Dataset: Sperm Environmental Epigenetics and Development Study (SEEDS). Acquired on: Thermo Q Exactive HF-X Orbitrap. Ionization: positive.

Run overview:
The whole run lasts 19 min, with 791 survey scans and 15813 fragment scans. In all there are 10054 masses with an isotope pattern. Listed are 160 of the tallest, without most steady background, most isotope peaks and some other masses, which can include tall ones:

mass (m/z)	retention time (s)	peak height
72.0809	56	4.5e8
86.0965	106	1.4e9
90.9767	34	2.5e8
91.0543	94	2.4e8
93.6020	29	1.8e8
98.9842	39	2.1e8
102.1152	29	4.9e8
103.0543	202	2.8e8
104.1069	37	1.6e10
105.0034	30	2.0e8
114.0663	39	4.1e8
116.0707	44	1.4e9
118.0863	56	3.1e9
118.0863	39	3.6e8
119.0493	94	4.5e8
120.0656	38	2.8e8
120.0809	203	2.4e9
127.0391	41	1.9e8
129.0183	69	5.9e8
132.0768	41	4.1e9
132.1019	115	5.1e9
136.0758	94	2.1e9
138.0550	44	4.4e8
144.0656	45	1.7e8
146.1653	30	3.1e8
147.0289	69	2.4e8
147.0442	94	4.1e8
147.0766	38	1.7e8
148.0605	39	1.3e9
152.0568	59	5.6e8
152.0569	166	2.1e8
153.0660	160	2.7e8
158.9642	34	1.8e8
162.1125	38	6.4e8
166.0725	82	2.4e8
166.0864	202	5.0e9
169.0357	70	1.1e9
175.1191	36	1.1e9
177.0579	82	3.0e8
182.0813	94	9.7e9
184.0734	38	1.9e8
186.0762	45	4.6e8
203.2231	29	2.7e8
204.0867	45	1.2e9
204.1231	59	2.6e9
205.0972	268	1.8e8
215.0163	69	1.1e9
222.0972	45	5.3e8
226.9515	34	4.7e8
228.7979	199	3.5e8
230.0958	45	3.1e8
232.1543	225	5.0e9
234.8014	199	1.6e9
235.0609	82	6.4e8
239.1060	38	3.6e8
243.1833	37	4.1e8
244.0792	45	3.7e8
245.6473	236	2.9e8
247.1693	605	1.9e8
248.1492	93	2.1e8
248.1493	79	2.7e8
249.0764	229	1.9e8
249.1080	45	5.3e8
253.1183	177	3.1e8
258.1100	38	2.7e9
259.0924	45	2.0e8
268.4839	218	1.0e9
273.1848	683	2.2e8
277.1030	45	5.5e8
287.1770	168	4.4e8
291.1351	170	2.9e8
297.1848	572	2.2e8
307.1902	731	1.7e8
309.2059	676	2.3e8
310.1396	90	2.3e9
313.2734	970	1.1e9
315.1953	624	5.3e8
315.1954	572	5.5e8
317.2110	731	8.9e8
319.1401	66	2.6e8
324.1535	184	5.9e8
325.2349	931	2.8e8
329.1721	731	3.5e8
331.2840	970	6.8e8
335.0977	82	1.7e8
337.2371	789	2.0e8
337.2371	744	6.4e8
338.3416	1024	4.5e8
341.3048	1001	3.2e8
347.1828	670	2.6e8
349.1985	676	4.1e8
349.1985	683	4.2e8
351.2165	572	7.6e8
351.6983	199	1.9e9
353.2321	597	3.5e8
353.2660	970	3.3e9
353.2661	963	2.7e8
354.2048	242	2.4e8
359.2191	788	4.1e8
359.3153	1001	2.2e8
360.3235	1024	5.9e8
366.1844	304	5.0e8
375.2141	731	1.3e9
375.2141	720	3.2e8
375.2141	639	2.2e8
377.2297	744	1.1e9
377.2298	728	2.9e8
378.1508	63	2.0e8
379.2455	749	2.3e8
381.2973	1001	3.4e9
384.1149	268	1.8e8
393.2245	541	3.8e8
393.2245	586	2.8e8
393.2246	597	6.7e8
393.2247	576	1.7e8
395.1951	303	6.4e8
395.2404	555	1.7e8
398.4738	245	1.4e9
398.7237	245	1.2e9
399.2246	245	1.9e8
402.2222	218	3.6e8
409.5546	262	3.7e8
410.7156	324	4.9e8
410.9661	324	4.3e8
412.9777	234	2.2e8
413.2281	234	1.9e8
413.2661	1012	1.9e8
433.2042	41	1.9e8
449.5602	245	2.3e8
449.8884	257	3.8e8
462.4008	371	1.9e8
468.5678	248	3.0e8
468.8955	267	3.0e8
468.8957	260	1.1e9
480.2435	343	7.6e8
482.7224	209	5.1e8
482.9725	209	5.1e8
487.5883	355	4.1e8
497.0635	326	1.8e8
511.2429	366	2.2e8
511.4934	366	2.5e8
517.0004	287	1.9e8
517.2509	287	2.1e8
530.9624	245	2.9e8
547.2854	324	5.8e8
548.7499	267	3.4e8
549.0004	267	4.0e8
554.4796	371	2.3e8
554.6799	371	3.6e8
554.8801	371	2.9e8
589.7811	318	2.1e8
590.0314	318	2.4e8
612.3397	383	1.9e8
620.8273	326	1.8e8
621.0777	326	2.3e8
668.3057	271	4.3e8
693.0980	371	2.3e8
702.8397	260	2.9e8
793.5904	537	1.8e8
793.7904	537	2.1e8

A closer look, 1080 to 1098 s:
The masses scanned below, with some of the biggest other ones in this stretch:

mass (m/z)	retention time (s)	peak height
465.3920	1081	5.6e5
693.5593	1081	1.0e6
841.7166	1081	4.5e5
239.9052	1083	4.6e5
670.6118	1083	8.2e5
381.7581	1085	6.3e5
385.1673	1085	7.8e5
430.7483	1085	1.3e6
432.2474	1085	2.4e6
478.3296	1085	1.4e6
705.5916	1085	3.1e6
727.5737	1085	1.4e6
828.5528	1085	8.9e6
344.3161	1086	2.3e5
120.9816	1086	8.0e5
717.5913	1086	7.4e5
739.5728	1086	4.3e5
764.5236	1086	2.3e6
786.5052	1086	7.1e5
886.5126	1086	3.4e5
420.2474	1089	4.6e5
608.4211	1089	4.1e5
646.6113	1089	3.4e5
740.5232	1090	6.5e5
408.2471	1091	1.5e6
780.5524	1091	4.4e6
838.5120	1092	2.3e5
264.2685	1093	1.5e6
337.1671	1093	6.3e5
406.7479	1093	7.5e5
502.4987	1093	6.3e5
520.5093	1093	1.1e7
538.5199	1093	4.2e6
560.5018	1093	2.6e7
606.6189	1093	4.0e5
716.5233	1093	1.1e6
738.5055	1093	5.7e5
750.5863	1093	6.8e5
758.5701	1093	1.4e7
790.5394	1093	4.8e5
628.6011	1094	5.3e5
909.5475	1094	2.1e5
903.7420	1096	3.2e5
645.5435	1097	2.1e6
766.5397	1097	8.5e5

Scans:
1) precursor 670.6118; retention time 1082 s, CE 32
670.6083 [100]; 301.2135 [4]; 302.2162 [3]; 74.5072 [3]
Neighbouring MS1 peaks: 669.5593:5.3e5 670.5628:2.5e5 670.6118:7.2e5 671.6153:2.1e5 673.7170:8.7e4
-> The ion is C42H81NNaO3+. This ion alone may not settle the call.

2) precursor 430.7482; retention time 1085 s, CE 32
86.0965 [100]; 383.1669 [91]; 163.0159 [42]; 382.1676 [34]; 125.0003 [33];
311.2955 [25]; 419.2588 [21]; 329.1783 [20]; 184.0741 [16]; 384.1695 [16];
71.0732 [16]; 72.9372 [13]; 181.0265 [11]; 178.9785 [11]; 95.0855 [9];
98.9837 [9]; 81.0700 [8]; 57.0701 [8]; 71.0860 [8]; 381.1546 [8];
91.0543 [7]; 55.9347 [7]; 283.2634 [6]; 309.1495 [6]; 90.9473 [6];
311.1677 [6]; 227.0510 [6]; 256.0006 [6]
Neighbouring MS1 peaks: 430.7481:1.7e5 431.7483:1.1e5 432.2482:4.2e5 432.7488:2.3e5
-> By mass alone: 95.0855 C7H11+, 91.0543 C7H7+, 86.0965 C5H12N+, 81.0700 C6H9+, 71.0860 C5H11+, 57.0701 C4H9+. No confident formula. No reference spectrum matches.

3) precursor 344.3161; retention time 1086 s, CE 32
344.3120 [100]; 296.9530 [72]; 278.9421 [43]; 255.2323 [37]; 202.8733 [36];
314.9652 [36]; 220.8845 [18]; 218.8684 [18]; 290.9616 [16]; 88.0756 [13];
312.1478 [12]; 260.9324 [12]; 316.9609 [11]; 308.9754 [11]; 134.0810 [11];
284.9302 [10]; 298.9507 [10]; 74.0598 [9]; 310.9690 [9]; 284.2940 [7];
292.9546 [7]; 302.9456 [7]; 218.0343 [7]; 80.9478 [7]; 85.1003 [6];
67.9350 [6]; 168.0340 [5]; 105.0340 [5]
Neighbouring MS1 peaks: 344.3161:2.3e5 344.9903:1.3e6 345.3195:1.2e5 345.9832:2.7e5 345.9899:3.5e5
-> By mass alone: 134.0810 C5H12NO3+, 88.0756 C4H10NO+, 74.0598 C3H8NO+. No confident formula. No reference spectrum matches. The spectrum may be mixed.

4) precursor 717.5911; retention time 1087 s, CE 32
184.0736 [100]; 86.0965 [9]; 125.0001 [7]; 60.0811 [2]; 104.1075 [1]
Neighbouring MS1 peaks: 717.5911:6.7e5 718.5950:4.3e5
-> sphingomyelin; SM 35:1;O2; C40H81N2O6P; [M+H]+.
Peak formulas, by exact mass:
m/z 86.0965 C5H12N+
m/z 125.0001 C2H6O4P+
m/z 184.0736 C5H15NO4P+

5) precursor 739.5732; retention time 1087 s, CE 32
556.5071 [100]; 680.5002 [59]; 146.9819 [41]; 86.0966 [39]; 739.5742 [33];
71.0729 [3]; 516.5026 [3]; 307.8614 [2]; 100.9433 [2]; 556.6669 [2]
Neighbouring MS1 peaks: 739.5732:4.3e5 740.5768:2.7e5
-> Appears at about the same time as scan 4, and the two masses fit one molecule, C40H81N2O6P, as [M+H]+ there and [M+Na]+ here. That would make the ion C40H81N2NaO6P+.
Peak formulas, by exact mass:
m/z 86.0966 C5H12N+
m/z 146.9819 C2H5NaO4P+
m/z 556.5071 C35H67NNaO2+ (C5H14NO4P lost)
m/z 680.5002 C37H72NNaO6P+ (C3H9N lost)
m/z 739.5742 precursor

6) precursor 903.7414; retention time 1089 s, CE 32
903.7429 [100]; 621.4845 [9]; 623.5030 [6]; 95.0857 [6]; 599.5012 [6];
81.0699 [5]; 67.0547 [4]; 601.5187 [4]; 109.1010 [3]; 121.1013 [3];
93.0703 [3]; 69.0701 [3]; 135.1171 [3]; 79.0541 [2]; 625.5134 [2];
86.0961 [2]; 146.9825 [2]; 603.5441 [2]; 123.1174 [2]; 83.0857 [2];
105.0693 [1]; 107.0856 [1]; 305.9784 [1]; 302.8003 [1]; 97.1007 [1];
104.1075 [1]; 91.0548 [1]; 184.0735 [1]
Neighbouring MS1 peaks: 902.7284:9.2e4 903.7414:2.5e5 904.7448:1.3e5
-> By mass alone: 135.1171 C10H15+, 123.1174 C9H15+, 121.1013 C9H13+, 109.1010 C8H13+, 107.0856 C8H11+, 104.1075 C5H14NO+, 95.0857 C7H11+, 93.0703 C7H9+, 91.0548 C7H7+, 86.0961 C5H12N+, 83.0857 C6H11+, 81.0699 C6H9+, 79.0541 C6H7+, 69.0701 C5H9+, 67.0547 C5H7+. No confident formula. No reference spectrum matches.

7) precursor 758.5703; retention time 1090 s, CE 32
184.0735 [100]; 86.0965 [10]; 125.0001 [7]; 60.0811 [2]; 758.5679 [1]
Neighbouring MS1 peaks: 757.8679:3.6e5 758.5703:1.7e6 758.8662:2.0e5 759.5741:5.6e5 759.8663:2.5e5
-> Lipid PC 34:2 (C42H80NO8P, [M+H]+); chains and positions are not fixed. Estimated probability 0.98.
Peak formulas, by exact mass:
m/z 86.0965 C5H12N+
m/z 125.0001 C2H6O4P+
m/z 184.0735 C5H15NO4P+
m/z 758.5679 precursor

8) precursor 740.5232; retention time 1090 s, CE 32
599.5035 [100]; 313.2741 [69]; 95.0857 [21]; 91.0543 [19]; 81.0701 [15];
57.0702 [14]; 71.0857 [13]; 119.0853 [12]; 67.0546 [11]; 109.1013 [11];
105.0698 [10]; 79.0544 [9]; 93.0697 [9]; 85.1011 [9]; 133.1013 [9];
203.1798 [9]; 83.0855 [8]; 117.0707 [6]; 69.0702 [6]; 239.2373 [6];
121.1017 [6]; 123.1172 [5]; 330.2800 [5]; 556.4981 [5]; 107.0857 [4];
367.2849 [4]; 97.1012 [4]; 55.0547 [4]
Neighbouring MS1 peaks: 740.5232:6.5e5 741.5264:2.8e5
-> The ion is C41H75NO8P+. Estimated probability 1.00. Likely class: Glycerophospholipids.
Peak formulas, by exact mass:
m/z 55.0547 C4H7+
m/z 57.0702 C4H9+
m/z 67.0546 C5H7+
m/z 69.0702 C5H9+
m/z 71.0857 C5H11+
m/z 79.0544 C6H7+
m/z 81.0701 C6H9+
m/z 83.0855 C6H11+
m/z 85.1011 C6H13+
m/z 91.0543 C7H7+
m/z 93.0697 C7H9+
m/z 95.0857 C7H11+
m/z 97.1012 C7H13+
m/z 105.0698 C8H9+
m/z 107.0857 C8H11+
m/z 109.1013 C8H13+
m/z 117.0707 C9H9+
m/z 119.0853 C9H11+
m/z 121.1017 C9H13+
m/z 123.1172 C9H15+
m/z 133.1013 C10H13+
m/z 203.1798 C15H23+
m/z 239.2373 C16H31O+
m/z 313.2741 C19H37O3+
m/z 330.2800 C22H36NO+
m/z 367.2849 C22H39O4+
m/z 599.5035 C39H67O4+ (C2H8NO4P lost)

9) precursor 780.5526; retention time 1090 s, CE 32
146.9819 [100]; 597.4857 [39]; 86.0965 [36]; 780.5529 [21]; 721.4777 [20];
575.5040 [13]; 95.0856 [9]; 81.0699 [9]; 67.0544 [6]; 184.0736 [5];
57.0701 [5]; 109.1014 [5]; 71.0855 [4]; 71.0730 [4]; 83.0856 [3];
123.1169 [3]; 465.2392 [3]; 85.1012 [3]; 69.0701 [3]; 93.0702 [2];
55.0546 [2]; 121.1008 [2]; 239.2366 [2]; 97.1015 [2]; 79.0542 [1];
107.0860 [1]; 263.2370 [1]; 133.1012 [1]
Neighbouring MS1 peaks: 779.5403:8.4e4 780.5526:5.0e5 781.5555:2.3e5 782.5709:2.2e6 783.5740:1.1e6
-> Appears at about the same time as scan 7, and the two masses fit one molecule, C42H80NO8P, as [M+H]+ there and [M+Na]+ here. So this ion is probably C42H80NNaO8P+.
Peak formulas, by exact mass:
m/z 57.0701 C4H9+
m/z 67.0544 C5H7+
m/z 81.0699 C6H9+
m/z 86.0965 C5H12N+
m/z 95.0856 C7H11+
m/z 109.1014 C8H13+
m/z 146.9819 C2H5NaO4P+
m/z 575.5040 C37H67O4+
m/z 721.4777 C39H71NaO8P+ (C3H9N lost)
m/z 780.5529 precursor

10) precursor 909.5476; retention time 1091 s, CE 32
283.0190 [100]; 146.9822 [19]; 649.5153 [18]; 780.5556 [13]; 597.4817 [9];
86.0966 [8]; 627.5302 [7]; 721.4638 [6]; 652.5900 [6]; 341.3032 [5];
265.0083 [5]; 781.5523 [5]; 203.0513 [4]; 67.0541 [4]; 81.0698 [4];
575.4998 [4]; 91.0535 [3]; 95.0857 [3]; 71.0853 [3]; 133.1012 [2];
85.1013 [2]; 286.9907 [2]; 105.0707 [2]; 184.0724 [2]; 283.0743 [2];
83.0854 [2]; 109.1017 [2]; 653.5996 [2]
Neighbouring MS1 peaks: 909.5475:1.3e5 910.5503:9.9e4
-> Tentatively the lipid PI 38:4 (C47H83O13P, [M+Na]+). Estimated probability 0.52.
Peak formulas, by exact mass:
m/z 67.0541 C5H7+
m/z 146.9822 C2H5NaO4P+
m/z 265.0083 C6H11NaO8P+
m/z 283.0190 C6H13NaO9P+

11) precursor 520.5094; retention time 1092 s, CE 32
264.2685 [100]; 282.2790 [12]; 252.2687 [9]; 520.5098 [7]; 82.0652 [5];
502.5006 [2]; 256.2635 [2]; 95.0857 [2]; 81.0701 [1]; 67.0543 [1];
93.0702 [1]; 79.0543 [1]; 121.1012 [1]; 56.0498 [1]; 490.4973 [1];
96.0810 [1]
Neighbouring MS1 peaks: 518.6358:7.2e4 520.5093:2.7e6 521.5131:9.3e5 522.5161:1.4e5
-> Fragments are those of a ceramide. Mass fits Cer 18:1;O2/16:0, C34H67NO3, as [M+H-H2O]+.
Peak formulas, by exact mass:
m/z 82.0652 C5H8N+
m/z 252.2687 C17H34N+
m/z 264.2685 C18H34N+
m/z 282.2790 C18H36NO+
m/z 520.5098 precursor

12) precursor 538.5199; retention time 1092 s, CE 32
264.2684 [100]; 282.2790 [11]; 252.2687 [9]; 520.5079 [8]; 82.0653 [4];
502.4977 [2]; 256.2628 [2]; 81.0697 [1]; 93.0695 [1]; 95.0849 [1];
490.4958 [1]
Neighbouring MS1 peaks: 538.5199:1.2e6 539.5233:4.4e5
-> Appears at about the same time as scan 11, and the two masses fit one molecule, C34H67NO3, as [M+H-H2O]+ there and [M+H]+ here. Lipid: Cer 18:1;O2/16:0 (C34H67NO3, [M+H]+).
Peak formulas, by exact mass:
m/z 82.0653 C5H8N+
m/z 252.2687 C17H34N+
m/z 264.2684 C18H34N+
m/z 282.2790 C18H36NO+
m/z 520.5079 C34H66NO2+ (H2O lost)

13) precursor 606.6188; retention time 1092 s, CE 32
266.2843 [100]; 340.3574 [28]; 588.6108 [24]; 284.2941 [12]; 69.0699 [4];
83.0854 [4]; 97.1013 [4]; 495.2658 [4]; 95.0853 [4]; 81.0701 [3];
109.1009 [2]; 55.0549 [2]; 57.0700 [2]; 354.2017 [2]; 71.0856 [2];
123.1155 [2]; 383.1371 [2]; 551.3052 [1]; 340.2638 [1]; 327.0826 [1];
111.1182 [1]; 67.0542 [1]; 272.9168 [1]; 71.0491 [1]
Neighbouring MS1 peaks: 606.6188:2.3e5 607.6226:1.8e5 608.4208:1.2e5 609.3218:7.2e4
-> The ion is C40H80NO2+. Estimated probability 1.00. Likely class: Sphingolipids.
Peak formulas, by exact mass:
m/z 69.0699 C5H9+
m/z 266.2843 C18H36N+
m/z 284.2941 C18H38NO+
m/z 340.3574 C22H46NO+

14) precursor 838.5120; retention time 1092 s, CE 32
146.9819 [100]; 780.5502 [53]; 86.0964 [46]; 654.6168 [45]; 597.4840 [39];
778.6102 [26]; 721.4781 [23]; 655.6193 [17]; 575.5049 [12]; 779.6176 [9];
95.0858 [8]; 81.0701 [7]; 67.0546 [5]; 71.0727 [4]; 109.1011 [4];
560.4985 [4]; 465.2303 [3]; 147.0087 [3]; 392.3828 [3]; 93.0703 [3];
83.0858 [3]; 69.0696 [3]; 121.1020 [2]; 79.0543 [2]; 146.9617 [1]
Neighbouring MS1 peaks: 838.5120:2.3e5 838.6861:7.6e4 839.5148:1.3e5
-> By mass alone: 95.0858 C7H11+, 86.0964 C5H12N+, 81.0701 C6H9+, 67.0546 C5H7+. No confident formula. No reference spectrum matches.

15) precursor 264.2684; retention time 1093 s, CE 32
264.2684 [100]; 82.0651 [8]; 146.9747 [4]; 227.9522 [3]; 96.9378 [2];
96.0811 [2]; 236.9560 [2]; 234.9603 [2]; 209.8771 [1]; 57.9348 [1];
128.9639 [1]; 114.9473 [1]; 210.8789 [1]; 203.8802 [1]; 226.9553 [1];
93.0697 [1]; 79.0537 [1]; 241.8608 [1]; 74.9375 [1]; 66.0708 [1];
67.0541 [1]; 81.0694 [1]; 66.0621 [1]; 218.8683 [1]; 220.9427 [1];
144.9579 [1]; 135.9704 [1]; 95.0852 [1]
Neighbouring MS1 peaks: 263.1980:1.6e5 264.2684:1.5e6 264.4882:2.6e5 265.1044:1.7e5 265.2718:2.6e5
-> Elutes with scan 11, which has this ion among its fragments, so it may be a piece formed before the scan. Going by this scan only: The ion is C18H34N+. Possibly formed in the source.

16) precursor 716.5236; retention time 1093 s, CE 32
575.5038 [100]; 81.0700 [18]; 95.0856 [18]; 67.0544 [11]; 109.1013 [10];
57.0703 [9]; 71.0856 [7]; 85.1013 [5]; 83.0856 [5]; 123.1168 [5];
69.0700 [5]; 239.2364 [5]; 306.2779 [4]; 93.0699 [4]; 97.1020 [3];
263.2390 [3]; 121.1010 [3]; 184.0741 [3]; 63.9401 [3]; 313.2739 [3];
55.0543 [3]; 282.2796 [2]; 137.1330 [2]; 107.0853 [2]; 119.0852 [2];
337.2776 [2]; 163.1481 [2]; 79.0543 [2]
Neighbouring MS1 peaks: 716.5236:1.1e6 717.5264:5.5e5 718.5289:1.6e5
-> phosphatidylethanolamine; PE 34:2; C39H74NO8P; [M+H]+.
Peak formulas, by exact mass:
m/z 57.0703 C4H9+
m/z 67.0544 C5H7+
m/z 69.0700 C5H9+
m/z 71.0856 C5H11+
m/z 81.0700 C6H9+
m/z 83.0856 C6H11+
m/z 85.1013 C6H13+
m/z 93.0699 C7H9+
m/z 95.0856 C7H11+
m/z 109.1013 C8H13+
m/z 123.1168 C9H15+
m/z 239.2364 C16H31O+
m/z 575.5038 C37H67O4+ (C2H8NO4P lost)

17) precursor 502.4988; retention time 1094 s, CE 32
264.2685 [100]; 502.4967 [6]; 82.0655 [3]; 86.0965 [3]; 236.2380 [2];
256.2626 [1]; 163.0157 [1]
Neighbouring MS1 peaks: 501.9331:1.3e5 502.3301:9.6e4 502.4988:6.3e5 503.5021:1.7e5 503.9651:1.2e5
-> Comes out with scan 11, and together they fit one molecule, C34H67NO3, as [M+H-H2O]+ there and [M+H-2H2O]+ here. So this ion is probably C34H64NO+.
Peak formulas, by exact mass:
m/z 264.2685 C18H34N+
m/z 502.4967 precursor

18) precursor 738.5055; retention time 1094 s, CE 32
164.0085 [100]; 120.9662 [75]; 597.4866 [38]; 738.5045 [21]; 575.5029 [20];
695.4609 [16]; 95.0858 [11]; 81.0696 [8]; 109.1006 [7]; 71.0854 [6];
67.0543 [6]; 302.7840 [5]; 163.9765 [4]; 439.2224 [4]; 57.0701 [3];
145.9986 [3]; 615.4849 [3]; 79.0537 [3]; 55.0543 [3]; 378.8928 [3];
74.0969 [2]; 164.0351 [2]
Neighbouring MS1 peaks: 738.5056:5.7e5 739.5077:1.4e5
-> Comes out with scan 16, and the two masses fit one molecule, C39H74NO8P, as [M+H]+ there and [M+Na]+ here. So this ion is probably C39H74NNaO8P+.
Peak formulas, by exact mass:
m/z 67.0543 C5H7+
m/z 71.0854 C5H11+
m/z 81.0696 C6H9+
m/z 95.0858 C7H11+
m/z 109.1006 C8H13+
m/z 164.0085 C2H8NNaO4P+
m/z 695.4609 C37H69NaO8P+ (C2H5N lost)
m/z 738.5045 precursor

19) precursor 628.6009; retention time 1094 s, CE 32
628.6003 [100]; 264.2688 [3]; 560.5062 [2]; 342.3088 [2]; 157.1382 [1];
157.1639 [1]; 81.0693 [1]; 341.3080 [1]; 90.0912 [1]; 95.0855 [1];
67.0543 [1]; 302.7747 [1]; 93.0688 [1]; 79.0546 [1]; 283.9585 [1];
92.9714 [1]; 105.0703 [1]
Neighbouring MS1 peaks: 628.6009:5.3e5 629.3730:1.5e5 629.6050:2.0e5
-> The fragments point to ceramide: Cer 18:1;O2/24:2, C42H79NO3, [M+H-H2O]+. Double-bond positions are not determined.
Peak formulas, by exact mass:
m/z 67.0543 C5H7+
m/z 79.0546 C6H7+
m/z 81.0693 C6H9+
m/z 90.0912 C4H12NO+
m/z 95.0855 C7H11+
m/z 105.0703 C8H9+
m/z 264.2688 C18H34N+
m/z 341.3080 C24H39N+•
m/z 628.6003 precursor

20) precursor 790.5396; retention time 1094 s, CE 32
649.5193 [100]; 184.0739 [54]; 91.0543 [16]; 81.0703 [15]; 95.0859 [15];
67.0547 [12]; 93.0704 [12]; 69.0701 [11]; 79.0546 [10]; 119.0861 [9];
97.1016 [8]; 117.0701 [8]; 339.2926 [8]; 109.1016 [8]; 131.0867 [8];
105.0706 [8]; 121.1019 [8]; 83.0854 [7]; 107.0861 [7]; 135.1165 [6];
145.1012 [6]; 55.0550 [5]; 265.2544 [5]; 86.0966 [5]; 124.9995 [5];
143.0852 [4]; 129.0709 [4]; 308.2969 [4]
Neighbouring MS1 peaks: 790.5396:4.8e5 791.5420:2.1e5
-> The ion is C45H77NO8P+. Estimated probability 1.00.
Peak formulas, by exact mass:
m/z 55.0550 C4H7+
m/z 67.0547 C5H7+
m/z 69.0701 C5H9+
m/z 79.0546 C6H7+
m/z 81.0703 C6H9+
m/z 83.0854 C6H11+
m/z 86.0966 C5H12N+
m/z 91.0543 C7H7+
m/z 93.0704 C7H9+
m/z 95.0859 C7H11+
m/z 97.1016 C7H13+
m/z 105.0706 C8H9+
m/z 107.0861 C8H11+
m/z 109.1016 C8H13+
m/z 117.0701 C9H9+
m/z 119.0861 C9H11+
m/z 121.1019 C9H13+
m/z 124.9995 C2H6O4P+
m/z 131.0867 C10H11+
m/z 135.1165 C10H15+
m/z 143.0852 C11H11+
m/z 145.1012 C11H13+
m/z 184.0739 C5H15NO4P+
m/z 649.5193 C43H69O4+ (C2H8NO4P lost)

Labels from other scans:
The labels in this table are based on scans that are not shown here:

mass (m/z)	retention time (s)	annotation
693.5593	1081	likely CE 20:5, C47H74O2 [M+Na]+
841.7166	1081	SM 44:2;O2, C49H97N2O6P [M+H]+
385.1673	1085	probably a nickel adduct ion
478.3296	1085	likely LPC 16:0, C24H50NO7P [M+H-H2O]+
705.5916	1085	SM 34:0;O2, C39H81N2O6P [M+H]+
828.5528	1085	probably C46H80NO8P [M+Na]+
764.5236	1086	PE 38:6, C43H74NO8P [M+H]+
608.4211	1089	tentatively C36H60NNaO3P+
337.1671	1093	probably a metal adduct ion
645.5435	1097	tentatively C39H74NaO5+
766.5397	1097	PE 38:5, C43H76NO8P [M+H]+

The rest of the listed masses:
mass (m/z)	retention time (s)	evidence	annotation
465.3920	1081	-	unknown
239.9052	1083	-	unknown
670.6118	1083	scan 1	probably C42H81NNaO3+
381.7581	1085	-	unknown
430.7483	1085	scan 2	unknown
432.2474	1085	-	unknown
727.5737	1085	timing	probably [M+Na]+ of the molecule that gives 705.5916 (SM 34:0;O2)
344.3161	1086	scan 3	unknown
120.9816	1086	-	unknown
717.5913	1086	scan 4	SM 35:1;O2, C40H81N2O6P [M+H]+
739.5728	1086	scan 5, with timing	probably [M+Na]+ of the molecule that gives 717.5913 (SM 35:1;O2)
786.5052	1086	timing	probably [M+Na]+ of the molecule that gives 764.5236 (PE 38:6)
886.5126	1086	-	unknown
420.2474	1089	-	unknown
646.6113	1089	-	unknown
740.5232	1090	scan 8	C41H75NO8P+
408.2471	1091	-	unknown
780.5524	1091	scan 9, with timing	probably [M+Na]+ of the molecule that gives 758.5701 (PC 34:2)
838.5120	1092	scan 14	unknown
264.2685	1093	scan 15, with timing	C18H34N+, probably an in-source fragment of the molecule that gives 538.5199 (Cer 18:1;O2/16:0)
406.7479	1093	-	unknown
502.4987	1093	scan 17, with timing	probably [M+H-2H2O]+ of the molecule that gives 538.5199 (Cer 18:1;O2/16:0)
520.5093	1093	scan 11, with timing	probably [M+H-H2O]+ of the molecule that gives 538.5199 (Cer 18:1;O2/16:0)
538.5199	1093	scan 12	Cer 18:1;O2/16:0, C34H67NO3 [M+H]+
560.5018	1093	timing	probably [M+Na]+ of the molecule that gives 538.5199 (Cer 18:1;O2/16:0)
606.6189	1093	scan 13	C40H80NO2+
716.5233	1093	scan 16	PE 34:2, C39H74NO8P [M+H]+
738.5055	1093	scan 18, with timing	probably [M+Na]+ of the molecule that gives 716.5233 (PE 34:2)
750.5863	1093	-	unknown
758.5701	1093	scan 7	PC 34:2, C42H80NO8P [M+H]+
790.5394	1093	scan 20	C45H77NO8P+
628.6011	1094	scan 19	Cer 18:1;O2/24:2, C42H79NO3 [M+H-H2O]+
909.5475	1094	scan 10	tentatively PI 38:4, C47H83O13P [M+Na]+
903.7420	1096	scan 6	unknown

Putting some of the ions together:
- At 1085 s, 2 masses probably come from one molecule, SM 34:0;O2 (C39H81N2O6P): 705.5916 [M+H]+ and 727.5737 [M+Na]+.
- At 1086 s, 2 masses probably come from one molecule, SM 35:1;O2 (C40H81N2O6P): 717.5913 [M+H]+ and 739.5728 [M+Na]+.
- At 1086 s, 2 masses probably come from one molecule, PE 38:6 (C43H74NO8P): 764.5236 [M+H]+ and 786.5052 [M+Na]+.
- At 1093 s, 2 masses probably come from one molecule, PC 34:2 (C42H80NO8P): 758.5701 [M+H]+ and 780.5524 [M+Na]+.
- At 1093 s, 5 masses probably come from one molecule, Cer 18:1;O2/16:0 (C34H67NO3): 538.5199 [M+H]+, 560.5018 [M+Na]+, 520.5093 [M+H-H2O]+, 502.4987 [M+H-2H2O]+ and 264.2685 fragment.
- At 1093 s, 2 masses probably come from one molecule, PE 34:2 (C39H74NO8P): 716.5233 [M+H]+ and 738.5055 [M+Na]+.